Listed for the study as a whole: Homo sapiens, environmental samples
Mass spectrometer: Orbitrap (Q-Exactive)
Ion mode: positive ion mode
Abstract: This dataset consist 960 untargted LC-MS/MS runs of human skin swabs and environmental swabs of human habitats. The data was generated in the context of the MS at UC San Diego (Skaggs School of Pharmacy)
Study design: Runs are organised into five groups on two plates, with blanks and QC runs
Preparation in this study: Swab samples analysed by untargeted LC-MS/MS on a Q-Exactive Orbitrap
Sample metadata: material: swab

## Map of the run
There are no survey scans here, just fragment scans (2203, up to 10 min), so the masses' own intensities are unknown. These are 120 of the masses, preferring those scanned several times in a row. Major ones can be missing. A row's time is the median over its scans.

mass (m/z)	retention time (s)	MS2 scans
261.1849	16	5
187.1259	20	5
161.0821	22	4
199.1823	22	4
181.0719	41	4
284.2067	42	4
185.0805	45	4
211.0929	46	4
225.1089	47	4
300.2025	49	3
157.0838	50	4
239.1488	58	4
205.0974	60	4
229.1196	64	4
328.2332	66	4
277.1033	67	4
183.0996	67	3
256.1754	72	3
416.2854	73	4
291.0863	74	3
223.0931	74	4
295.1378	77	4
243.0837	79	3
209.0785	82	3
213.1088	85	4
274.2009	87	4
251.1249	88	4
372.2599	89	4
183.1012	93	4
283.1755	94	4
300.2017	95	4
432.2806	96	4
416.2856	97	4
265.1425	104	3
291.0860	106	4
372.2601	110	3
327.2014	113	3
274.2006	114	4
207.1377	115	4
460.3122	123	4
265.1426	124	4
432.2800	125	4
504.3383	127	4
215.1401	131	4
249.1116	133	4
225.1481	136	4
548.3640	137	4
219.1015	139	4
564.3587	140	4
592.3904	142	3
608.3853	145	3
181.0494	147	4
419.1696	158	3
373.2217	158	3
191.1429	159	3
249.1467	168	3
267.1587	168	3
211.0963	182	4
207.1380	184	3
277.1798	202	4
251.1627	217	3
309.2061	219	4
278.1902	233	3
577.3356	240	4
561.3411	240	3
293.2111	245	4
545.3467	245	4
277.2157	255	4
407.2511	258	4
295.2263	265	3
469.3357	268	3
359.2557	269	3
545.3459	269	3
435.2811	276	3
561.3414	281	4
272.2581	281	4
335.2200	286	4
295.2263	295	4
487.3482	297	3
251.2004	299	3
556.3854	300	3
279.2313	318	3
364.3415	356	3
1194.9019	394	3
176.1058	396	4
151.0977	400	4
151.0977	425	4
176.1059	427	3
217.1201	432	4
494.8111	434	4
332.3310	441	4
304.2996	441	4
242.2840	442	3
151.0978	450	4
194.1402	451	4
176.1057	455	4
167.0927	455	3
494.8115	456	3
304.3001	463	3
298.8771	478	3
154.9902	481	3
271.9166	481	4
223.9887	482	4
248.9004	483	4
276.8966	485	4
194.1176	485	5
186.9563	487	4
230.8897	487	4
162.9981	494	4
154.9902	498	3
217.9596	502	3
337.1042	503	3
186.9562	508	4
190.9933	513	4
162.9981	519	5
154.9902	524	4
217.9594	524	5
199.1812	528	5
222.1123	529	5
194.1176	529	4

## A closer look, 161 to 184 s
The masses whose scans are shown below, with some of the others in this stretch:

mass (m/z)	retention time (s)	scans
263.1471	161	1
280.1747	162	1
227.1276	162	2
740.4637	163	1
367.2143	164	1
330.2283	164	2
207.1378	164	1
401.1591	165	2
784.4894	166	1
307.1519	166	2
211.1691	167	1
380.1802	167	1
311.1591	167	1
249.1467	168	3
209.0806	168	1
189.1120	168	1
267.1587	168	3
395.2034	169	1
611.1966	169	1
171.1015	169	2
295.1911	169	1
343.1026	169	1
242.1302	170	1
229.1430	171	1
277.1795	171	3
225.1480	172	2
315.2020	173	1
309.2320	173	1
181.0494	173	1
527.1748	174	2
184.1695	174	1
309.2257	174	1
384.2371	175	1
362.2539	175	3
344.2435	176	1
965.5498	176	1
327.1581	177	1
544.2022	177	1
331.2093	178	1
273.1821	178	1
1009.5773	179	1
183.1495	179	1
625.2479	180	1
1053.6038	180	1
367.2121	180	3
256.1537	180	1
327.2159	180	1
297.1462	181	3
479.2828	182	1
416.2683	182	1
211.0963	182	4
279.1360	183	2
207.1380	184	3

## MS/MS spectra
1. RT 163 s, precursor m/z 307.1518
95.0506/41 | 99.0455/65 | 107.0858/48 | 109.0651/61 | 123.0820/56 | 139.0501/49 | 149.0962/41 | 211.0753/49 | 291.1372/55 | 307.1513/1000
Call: C15H24NaO5+; most likely C15H24O5 as [M+Na]+. No structure assigned. (p = 0.85).
Peaks: 307.1513 C15H24NaO5+ precursor; 149.0962 C10H13O+; 109.0651 C7H9O+; 107.0858 C8H11+

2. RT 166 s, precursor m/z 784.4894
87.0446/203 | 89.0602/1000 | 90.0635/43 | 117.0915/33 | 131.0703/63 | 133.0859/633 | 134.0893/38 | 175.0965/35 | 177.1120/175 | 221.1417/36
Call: Likely HO-PEG17-OH, OCCOCCOCCOCCOCCOCCOCCOCCOCCOCCOCCOCCOCCOCCOCCOCCOCCO (C34H70O18, [M+NH4]+). (p = 0.87). Class: Organooxygen compounds.
Candidates for C34H70O18 [M+NH4]+, with the chance of each: HO-PEG17-OH, OCCOCCOCCOCCOCCOCCOCCOCCOCCOCCOCCOCCOCCOCCOCCOCCOCCO: 0.87; not listed: 0.13
Peaks: 177.1120 C8H17O4+; 133.0859 C6H13O3+; 131.0703 C6H11O3+; 89.0602 C4H9O2+; 87.0446 C4H7O2+

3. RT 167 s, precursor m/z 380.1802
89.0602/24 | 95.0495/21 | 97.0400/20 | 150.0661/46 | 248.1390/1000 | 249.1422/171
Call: Likely CCCCCC(=O)Cc1cnc2ccn(C3OC(CO)C(O)C3O)c(=O)n12 (C18H25N3O6, [M+H]+). (p = 0.74). Class: Pyrimidine nucleosides.
Candidates for C18H25N3O6 [M+H]+, with the chance of each: CCCCCC(=O)Cc1cnc2ccn(C3OC(CO)C(O)C3O)c(=O)n12: 0.74; not listed: 0.26
Peaks: 248.1390 C13H18N3O2+; 150.0661 C7H8N3O+

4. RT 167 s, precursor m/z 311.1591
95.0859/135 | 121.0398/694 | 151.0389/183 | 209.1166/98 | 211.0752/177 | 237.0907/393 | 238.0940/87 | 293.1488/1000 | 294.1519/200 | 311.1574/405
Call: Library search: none. No confident formula. Precursor loses H2O to 293.1488. By mass alone: 95.0859 C7H11+.

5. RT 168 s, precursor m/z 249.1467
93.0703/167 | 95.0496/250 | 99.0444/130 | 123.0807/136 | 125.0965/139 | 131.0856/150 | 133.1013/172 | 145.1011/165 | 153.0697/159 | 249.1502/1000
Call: Composition C15H21O3+; not identified further. (p = 1.00).
Peaks: 249.1502 C15H21O3+ precursor; 153.0697 C12H9+; 145.1011 C11H13+; 133.1013 C10H13+; 131.0856 C10H11+; 125.0965 C8H13O+; 99.0444 C5H7O2+; 95.0496 C6H7O+; 93.0703 C7H9+

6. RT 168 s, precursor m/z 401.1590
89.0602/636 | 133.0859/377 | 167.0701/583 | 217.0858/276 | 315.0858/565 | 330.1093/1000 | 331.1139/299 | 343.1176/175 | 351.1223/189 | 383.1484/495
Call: Tentative composition C22H25O7+. (p = 0.78).
Candidates, with the chance of each: syringaresinol, COc1cc(C2OCC3C(c4cc(OC)c(O)c(OC)c4)OCC23)cc(OC)c1O as [M+H-H2O]+: 0.22; C=C1C(=C)C(c2cc(OC)c(O)c(OC)c2)OC1c1cc(OC)c(O)c(OC)c1 as [M+H]+: 0.04; not listed: 0.74
Peaks: 383.1484 C22H23O6+; 351.1223 C21H19O5+; 343.1176 C19H19O6+; 330.1093 C18H18O6+•; 315.0858 C17H15O6+; 217.0858 C13H13O3+; 167.0701 C9H11O3+; 133.0859 C6H13O3+; 89.0602 C4H9O2+

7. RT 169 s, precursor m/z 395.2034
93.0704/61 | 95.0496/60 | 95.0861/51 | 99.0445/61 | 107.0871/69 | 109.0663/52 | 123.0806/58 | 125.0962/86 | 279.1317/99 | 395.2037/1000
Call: Composition C19H32NaO7+; not identified further. This ion alone may not settle the call.

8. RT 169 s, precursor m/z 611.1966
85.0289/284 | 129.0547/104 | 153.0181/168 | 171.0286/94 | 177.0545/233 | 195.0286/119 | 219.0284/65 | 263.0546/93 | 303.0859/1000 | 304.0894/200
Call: [M+H]+ of C28H34O15; a weak lead is Hesperidin, COc1ccc(C2CC(=O)c3c(O)cc(OC4OC(COC5OC(C)C(O)C(O)C5O)C(O)C(O)C4O)cc3O2)cc1O or something close to it. (p = 0.51). Class: Flavonoids.
Peaks: 303.0859 C16H15O6+; 263.0546 C13H11O6+; 219.0284 C11H7O5+; 195.0286 C9H7O5+; 177.0545 C10H9O3+; 171.0286 C7H7O5+; 153.0181 C7H5O4+; 129.0547 C6H9O3+; 85.0289 C4H5O2+

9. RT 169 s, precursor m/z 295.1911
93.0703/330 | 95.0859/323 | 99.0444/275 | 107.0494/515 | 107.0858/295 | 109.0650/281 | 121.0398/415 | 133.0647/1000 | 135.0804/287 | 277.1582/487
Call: C17H27O4+; most likely C17H26O4 as [M+H]+. No structure assigned. This scan alone may not settle the call. (p = 0.72).
Peaks: 135.0804 C9H11O+; 133.0647 C9H9O+; 109.0650 C7H9O+; 107.0858 C8H11+; 107.0494 C7H7O+; 99.0444 C5H7O2+; 95.0859 C7H11+; 93.0703 C7H9+

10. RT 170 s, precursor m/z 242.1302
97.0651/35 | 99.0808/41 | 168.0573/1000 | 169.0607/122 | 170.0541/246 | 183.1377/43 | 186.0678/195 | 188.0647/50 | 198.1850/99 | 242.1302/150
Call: C13H20ClNO, seen as [M+H]+; assigned to threo-Dihydrobupropion, CC(NC(C)(C)C)C(O)c1cccc(Cl)c1. (p = 0.94). Class: Benzene and substituted derivatives.
Candidates for C13H20ClNO [M+H]+, with the chance of each: threo-Dihydrobupropion, CC(NC(C)(C)C)C(O)c1cccc(Cl)c1: 0.94; not listed: 0.06
Peaks: 242.1302 C13H21ClNO+ precursor; 186.0678 C9H13ClNO+; 168.0573 C9H11ClN+; 99.0808 C6H11O+

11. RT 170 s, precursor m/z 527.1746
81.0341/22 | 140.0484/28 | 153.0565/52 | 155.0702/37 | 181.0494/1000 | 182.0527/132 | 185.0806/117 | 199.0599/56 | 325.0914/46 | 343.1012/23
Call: [M+H]+ of C24H30O13; a weak lead is COc1cc(C(=O)OCC2OC(Oc3cc(OC)c(OC)c(OC)c3)C(O)C(O)C2O)cc(OC)c1O or something close to it. (p = 0.53). Class: Tannins.
Candidates for C24H30O13 [M+H]+, with the chance of each: COc1cc(C(=O)OCC2OC(Oc3cc(OC)c(OC)c(OC)c3)C(O)C(O)C2O)cc(OC)c1O: 0.12; COc1cc(OC)c(OC2OC(COC(=O)c3cc(OC)c(O)c(OC)c3)C(O)C(O)C2O)c(OC)c1 (in silico): 0.04; not listed: 0.84
Peaks: 325.0914 C15H17O8+; 199.0599 C9H11O5+; 185.0806 C9H13O4+; 181.0494 C9H9O4+

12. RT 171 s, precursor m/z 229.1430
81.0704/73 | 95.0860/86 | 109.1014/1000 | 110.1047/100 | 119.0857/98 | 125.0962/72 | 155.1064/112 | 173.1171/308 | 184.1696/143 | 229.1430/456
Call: C12H21O4+; most likely C12H20O4 as [M+H]+. No structure assigned. (p = 0.89).
Peaks: 229.1430 C12H21O4+ precursor; 173.1171 C9H17O3+; 155.1064 C9H15O2+; 125.0962 C8H13O+; 119.0857 C9H11+; 109.1014 C8H13+; 95.0860 C7H11+; 81.0704 C6H9+

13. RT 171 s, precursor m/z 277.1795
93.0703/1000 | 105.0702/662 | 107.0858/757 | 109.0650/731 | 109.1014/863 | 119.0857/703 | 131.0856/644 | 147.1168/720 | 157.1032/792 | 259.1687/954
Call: Comes out with scan 9, and the two masses fit one molecule, C17H26O4, as [M+H]+ there and [M+H-H2O]+ here. That would make the ion C17H25O3+.
Peaks: 259.1687 C17H23O2+; 147.1168 C11H15+; 131.0856 C10H11+; 119.0857 C9H11+; 109.1014 C8H13+; 109.0650 C7H9O+; 107.0858 C8H11+; 105.0702 C8H9+; 93.0703 C7H9+

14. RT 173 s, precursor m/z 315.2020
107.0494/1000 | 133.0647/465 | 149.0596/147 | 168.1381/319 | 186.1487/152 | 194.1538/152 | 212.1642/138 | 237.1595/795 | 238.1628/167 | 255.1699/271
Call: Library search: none. Ranked ion formulas (unconfirmed): C14H27N4O4+, score 0.27. By mass alone: 107.0494 C7H7O+.

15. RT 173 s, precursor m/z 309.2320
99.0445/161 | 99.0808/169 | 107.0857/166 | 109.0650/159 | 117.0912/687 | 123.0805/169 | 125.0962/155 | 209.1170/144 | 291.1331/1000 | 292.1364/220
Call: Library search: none. No confident formula. By mass alone: 109.0650 C7H9O+, 107.0857 C8H11+, 99.0808 C6H11O+, 99.0445 C5H7O2+.

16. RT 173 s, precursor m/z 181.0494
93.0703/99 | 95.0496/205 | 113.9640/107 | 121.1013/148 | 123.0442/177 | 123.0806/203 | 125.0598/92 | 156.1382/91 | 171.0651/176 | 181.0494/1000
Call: [M+H-H2O]+ of C9H10O5; probably Syringic acid, COc1cc(C(=O)O)cc(OC)c1O or a near isomer.

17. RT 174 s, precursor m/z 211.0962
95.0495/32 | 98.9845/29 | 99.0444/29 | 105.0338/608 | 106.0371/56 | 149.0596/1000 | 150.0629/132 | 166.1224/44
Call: Likely 2-(2-Hydroxyethoxy)ethyl benzoate, O=C(OCCOCCO)c1ccccc1 (C11H14O4, [M+H]+). (p = 0.76). Class: Benzene and substituted derivatives.
Candidates for C11H14O4 [M+H]+, with the chance of each: 2-(2-Hydroxyethoxy)ethyl benzoate, O=C(OCCOCCO)c1ccccc1: 0.76; not listed: 0.24
Peaks: 149.0596 C9H9O2+; 105.0338 C7H5O+ benzoyl

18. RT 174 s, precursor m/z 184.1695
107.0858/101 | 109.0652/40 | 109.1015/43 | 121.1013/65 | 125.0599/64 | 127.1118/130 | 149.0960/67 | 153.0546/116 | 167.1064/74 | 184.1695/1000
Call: Tentative composition C11H22NO+. (p = 0.64).
Candidates for C11H21NO [M+H]+, with the chance of each: N-cyclopropyloctanamide, CCCCCCCC(=O)NC1CC1: 0.10; not listed: 0.90
Peaks: 184.1695 C11H22NO+ precursor; 127.1118 C8H15O+; 121.1013 C9H13+; 109.1015 C8H13+; 107.0858 C8H11+

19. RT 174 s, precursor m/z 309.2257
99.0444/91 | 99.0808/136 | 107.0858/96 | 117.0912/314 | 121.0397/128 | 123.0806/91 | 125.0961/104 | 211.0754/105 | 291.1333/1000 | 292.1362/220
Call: Composition C15H33O6+; not identified further. This scan alone may not settle the call. Some main peaks are unassigned, so the spectrum may be mixed.

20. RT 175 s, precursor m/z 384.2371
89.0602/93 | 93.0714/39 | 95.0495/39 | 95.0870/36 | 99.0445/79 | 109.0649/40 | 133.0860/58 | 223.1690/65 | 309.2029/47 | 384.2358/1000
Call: Composition C18H35NNaO6+; not identified further. This ion alone may not settle the call.

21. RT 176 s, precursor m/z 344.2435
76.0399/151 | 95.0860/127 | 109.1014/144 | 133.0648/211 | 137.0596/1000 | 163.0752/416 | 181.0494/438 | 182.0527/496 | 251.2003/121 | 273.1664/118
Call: C18H34NO5+; most likely C18H33NO5 as [M+H]+. No structure assigned. (p = 0.87). Class: Carboxylic acids and derivatives. This scan alone may not settle the call.
Candidates for C18H33NO5 [M+H]+, with the chance of each: O=C(O)CNC(=O)CCCCCCCCC(=O)CCCCCCO (in silico): 0.11; not listed: 0.89
Peaks: 251.2003 C16H27O2+; 181.0494 C9H9O4+; 163.0752 C10H11O2+; 137.0596 C8H9O2+; 133.0648 C9H9O+; 109.1014 C8H13+; 95.0860 C7H11+; 76.0399 C2H6NO2+

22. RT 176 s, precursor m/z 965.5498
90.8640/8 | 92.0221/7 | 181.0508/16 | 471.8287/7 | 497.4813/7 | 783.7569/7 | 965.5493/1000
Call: Composition C42H86NaO22+; not identified further. This ion alone may not settle the call.

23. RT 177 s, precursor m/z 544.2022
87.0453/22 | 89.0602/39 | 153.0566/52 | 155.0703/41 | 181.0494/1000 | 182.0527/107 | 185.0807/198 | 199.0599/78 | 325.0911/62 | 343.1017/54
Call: Appears at about the same time as scan 11, and the two masses fit one molecule, C24H30O13, as [M+H]+ there and [M+NH4]+ here. [M+NH4]+ of C24H30O13; a weak lead is COc1cc(C(=O)OCC2OC(Oc3cc(OC)c(OC)c(OC)c3)C(O)C(O)C2O)cc(OC)c1O or something close to it. (p = 0.53). Class: Tannins.
Candidates for C24H30O13 [M+NH4]+, with the chance of each: COc1cc(C(=O)OCC2OC(Oc3cc(OC)c(OC)c(OC)c3)C(O)C(O)C2O)cc(OC)c1O: 0.38; not listed: 0.62
Peaks: 343.1017 C15H19O9+; 325.0911 C15H17O8+; 199.0599 C9H11O5+; 185.0807 C9H13O4+; 181.0494 C9H9O4+; 155.0703 C8H11O3+

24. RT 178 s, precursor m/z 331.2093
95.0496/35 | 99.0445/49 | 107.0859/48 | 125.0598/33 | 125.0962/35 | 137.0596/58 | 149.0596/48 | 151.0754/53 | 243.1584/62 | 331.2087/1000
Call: Tentative composition C15H32NaO6+. This ion alone may not settle the call.

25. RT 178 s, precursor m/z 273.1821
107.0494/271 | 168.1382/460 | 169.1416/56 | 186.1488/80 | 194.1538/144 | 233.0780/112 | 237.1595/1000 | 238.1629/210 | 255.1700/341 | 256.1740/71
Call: Tentative composition C13H25N2O4+. (p = 0.62).
Peaks: 255.1700 C13H23N2O3+; 237.1595 C13H21N2O2+; 194.1538 C12H20NO+; 186.1488 C10H20NO2+; 168.1382 C10H18NO+; 107.0494 C7H7O+

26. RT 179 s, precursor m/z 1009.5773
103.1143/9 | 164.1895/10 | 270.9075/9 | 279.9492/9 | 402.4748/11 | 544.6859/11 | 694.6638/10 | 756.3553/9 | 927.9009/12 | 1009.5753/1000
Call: Tentative composition C44H90NaO23+. This ion alone may not settle the call.

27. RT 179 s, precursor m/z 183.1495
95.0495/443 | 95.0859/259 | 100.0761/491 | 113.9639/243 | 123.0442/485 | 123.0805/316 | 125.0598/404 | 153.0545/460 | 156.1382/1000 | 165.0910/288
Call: C10H19N2O+; most likely C10H18N2O as [M+H]+. No structure assigned. (p = 0.81).
Peaks: 156.1382 C9H18NO+; 100.0761 C5H10NO+; 95.0859 C7H11+; 95.0495 C6H7O+

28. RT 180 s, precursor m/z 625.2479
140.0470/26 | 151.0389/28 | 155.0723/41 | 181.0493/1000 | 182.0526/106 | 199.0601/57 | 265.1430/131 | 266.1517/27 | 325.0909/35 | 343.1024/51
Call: [M+H]+ of C30H40O14; a weak lead is COc1cc(C(=O)OCC2OC(OC3CC4(C)COC(C)(C3)C4(O)C=CC(C)=CC(=O)O)C(O)C(O)C2O)cc(OC)c1O or something close to it. (p = 0.64). Class: Tannins.
Peaks: 343.1024 C15H19O9+; 265.1430 C15H21O4+; 199.0601 C9H11O5+; 181.0493 C9H9O4+

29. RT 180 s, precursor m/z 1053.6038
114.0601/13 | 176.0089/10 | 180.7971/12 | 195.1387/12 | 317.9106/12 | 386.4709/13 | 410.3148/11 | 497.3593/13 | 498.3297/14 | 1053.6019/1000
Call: [M+Na]+ of C46H94O24; best candidate, uncertain: OCCOCCOCCOCCOCCOCCOCCOCCOCCOCCOCCOCCOCCOCCOCCOCCOCCOCCOCCOCCOCCOCCOCCO. This ion alone may not settle the call. (p = 0.61).
Peaks: 1053.6019 C46H94NaO24+ precursor; 195.1387 C12H19O2+

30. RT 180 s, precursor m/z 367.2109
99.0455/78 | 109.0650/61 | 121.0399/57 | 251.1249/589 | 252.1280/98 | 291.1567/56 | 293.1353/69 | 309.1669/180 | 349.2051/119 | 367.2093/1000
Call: Composition C18H32NaO6+; not identified further. This ion alone may not settle the call. (p = 0.91).
Peaks: 367.2093 C18H32NaO6+ precursor; 309.1669 C15H26NaO5+; 293.1353 C14H22NaO5+; 291.1567 C15H24NaO4+; 251.1249 C12H20NaO4+; 109.0650 C7H9O+

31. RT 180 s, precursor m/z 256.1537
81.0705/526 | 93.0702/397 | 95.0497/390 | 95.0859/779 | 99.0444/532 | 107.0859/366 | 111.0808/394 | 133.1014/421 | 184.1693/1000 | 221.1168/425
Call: Composition C13H22NO4+; not identified further.

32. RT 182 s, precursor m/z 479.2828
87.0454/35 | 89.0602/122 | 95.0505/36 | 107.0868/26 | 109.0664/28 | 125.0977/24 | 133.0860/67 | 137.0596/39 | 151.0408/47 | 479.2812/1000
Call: Composition C21H44NaO10+; not identified further. This ion alone may not settle the call.

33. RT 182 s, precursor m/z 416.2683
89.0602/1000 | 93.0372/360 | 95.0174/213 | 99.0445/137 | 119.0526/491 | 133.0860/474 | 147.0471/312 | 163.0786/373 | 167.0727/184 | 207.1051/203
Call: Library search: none. No confident formula. By mass alone: 99.0445 C5H7O2+, 89.0602 C4H9O2+. Commonly read as 89.0602 (polyethylene glycol unit), though other structures fit.

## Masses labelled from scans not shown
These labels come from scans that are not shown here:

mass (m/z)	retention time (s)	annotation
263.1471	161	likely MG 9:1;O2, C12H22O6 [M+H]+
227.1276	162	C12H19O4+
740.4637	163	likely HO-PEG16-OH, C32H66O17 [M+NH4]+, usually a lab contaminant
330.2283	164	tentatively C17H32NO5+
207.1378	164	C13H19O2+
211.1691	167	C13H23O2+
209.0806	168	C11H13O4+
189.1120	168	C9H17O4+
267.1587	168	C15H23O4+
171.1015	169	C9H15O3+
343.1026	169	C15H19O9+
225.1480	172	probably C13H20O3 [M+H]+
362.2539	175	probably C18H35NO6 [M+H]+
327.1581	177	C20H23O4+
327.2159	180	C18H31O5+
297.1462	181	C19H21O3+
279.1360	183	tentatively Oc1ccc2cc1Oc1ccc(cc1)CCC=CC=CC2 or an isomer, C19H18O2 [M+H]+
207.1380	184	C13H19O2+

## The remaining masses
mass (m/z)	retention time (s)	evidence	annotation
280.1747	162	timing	probably [M+NH4]+ of the molecule that gives 263.1471 (likely MG 9:1;O2)
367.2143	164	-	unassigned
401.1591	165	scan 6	tentatively C22H25O7+
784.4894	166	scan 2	likely HO-PEG17-OH, C34H70O18 [M+NH4]+, usually a lab contaminant
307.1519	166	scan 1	probably C15H24O5 [M+Na]+
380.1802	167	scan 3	likely CCCCCC(=O)Cc1cnc2ccn(C3OC(CO)C(O)C3O)c(=O)n12, C18H25N3O6 [M+H]+
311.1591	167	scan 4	unassigned
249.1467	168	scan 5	C15H21O3+
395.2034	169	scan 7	probably C19H32NaO7+
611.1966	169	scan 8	tentatively Hesperidin or an isomer, C28H34O15 [M+H]+
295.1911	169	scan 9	probably C17H26O4 [M+H]+
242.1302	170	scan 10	threo-Dihydrobupropion, C13H20ClNO [M+H]+
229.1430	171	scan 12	probably C12H20O4 [M+H]+
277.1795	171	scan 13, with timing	probably [M+H-H2O]+ of the molecule that gives 295.1911 (C17H26O4)
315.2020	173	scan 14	unassigned
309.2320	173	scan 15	unassigned
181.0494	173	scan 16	likely Syringic acid or an isomer, C9H10O5 [M+H-H2O]+
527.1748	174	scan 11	tentatively COc1cc(C(=O)OCC2OC(Oc3cc(OC)c(OC)c(OC)c3)C(O)C(O)C2O)cc(OC)c1O or an isomer, C24H30O13 [M+H]+
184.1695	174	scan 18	tentatively C11H22NO+
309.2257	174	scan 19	probably C15H33O6+ (the spectrum may be mixed)
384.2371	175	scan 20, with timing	probably [M+Na]+ of the molecule that gives 362.2539 (C18H35NO6)
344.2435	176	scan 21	probably C18H33NO5 [M+H]+
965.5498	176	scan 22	probably C42H86NaO22+
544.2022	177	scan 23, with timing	probably [M+NH4]+ of the molecule that gives 527.1748 (C24H30O13)
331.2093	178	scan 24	tentatively C15H32NaO6+
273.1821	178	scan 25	tentatively C13H25N2O4+
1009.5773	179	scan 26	tentatively C44H90NaO23+
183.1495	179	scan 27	probably C10H18N2O [M+H]+
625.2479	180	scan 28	tentatively COc1cc(C(=O)OCC2OC(OC3CC4(C)COC(C)(C3)C4(O)C=CC(C)=CC(=O)O)C(O)C(O)C2O)cc(OC)c1O or an isomer, C30H40O14 [M+H]+
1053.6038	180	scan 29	tentatively OCCOCCOCCOCCOCCOCCOCCOCCOCCOCCOCCOCCOCCOCCOCCOCCOCCOCCOCCOCCOCCOCCOCCO, C46H94O24 [M+Na]+, usually a lab contaminant
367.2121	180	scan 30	probably C18H32NaO6+
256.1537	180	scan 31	probably C13H22NO4+
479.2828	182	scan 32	probably C21H44NaO10+
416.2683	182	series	probably an ethoxylated polymer, in a series 44.026 Da apart in neutral mass
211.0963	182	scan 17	likely 2-(2-Hydroxyethoxy)ethyl benzoate, C11H14O4 [M+H]+, usually a lab contaminant

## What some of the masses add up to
- At 161 s, 2 masses probably come from one molecule, likely MG 9:1;O2 (C12H22O6): 263.1471 [M+H]+ and 280.1747 [M+NH4]+.
- At 169 s, 2 masses probably come from one molecule, C17H26O4: 295.1911 [M+H]+ and 277.1795 [M+H-H2O]+.
- At 174 s, 2 masses probably come from one molecule, tentatively COc1cc(C(=O)OCC2OC(Oc3cc(OC)c(OC)c(OC)c3)C(O)C(O)C2O)cc(OC)c1O or an isomer (C24H30O13): 527.1748 [M+H]+ and 544.2022 [M+NH4]+.
- At 175 s, 2 masses probably come from one molecule, C18H35NO6: 362.2539 [M+H]+ and 384.2371 [M+Na]+.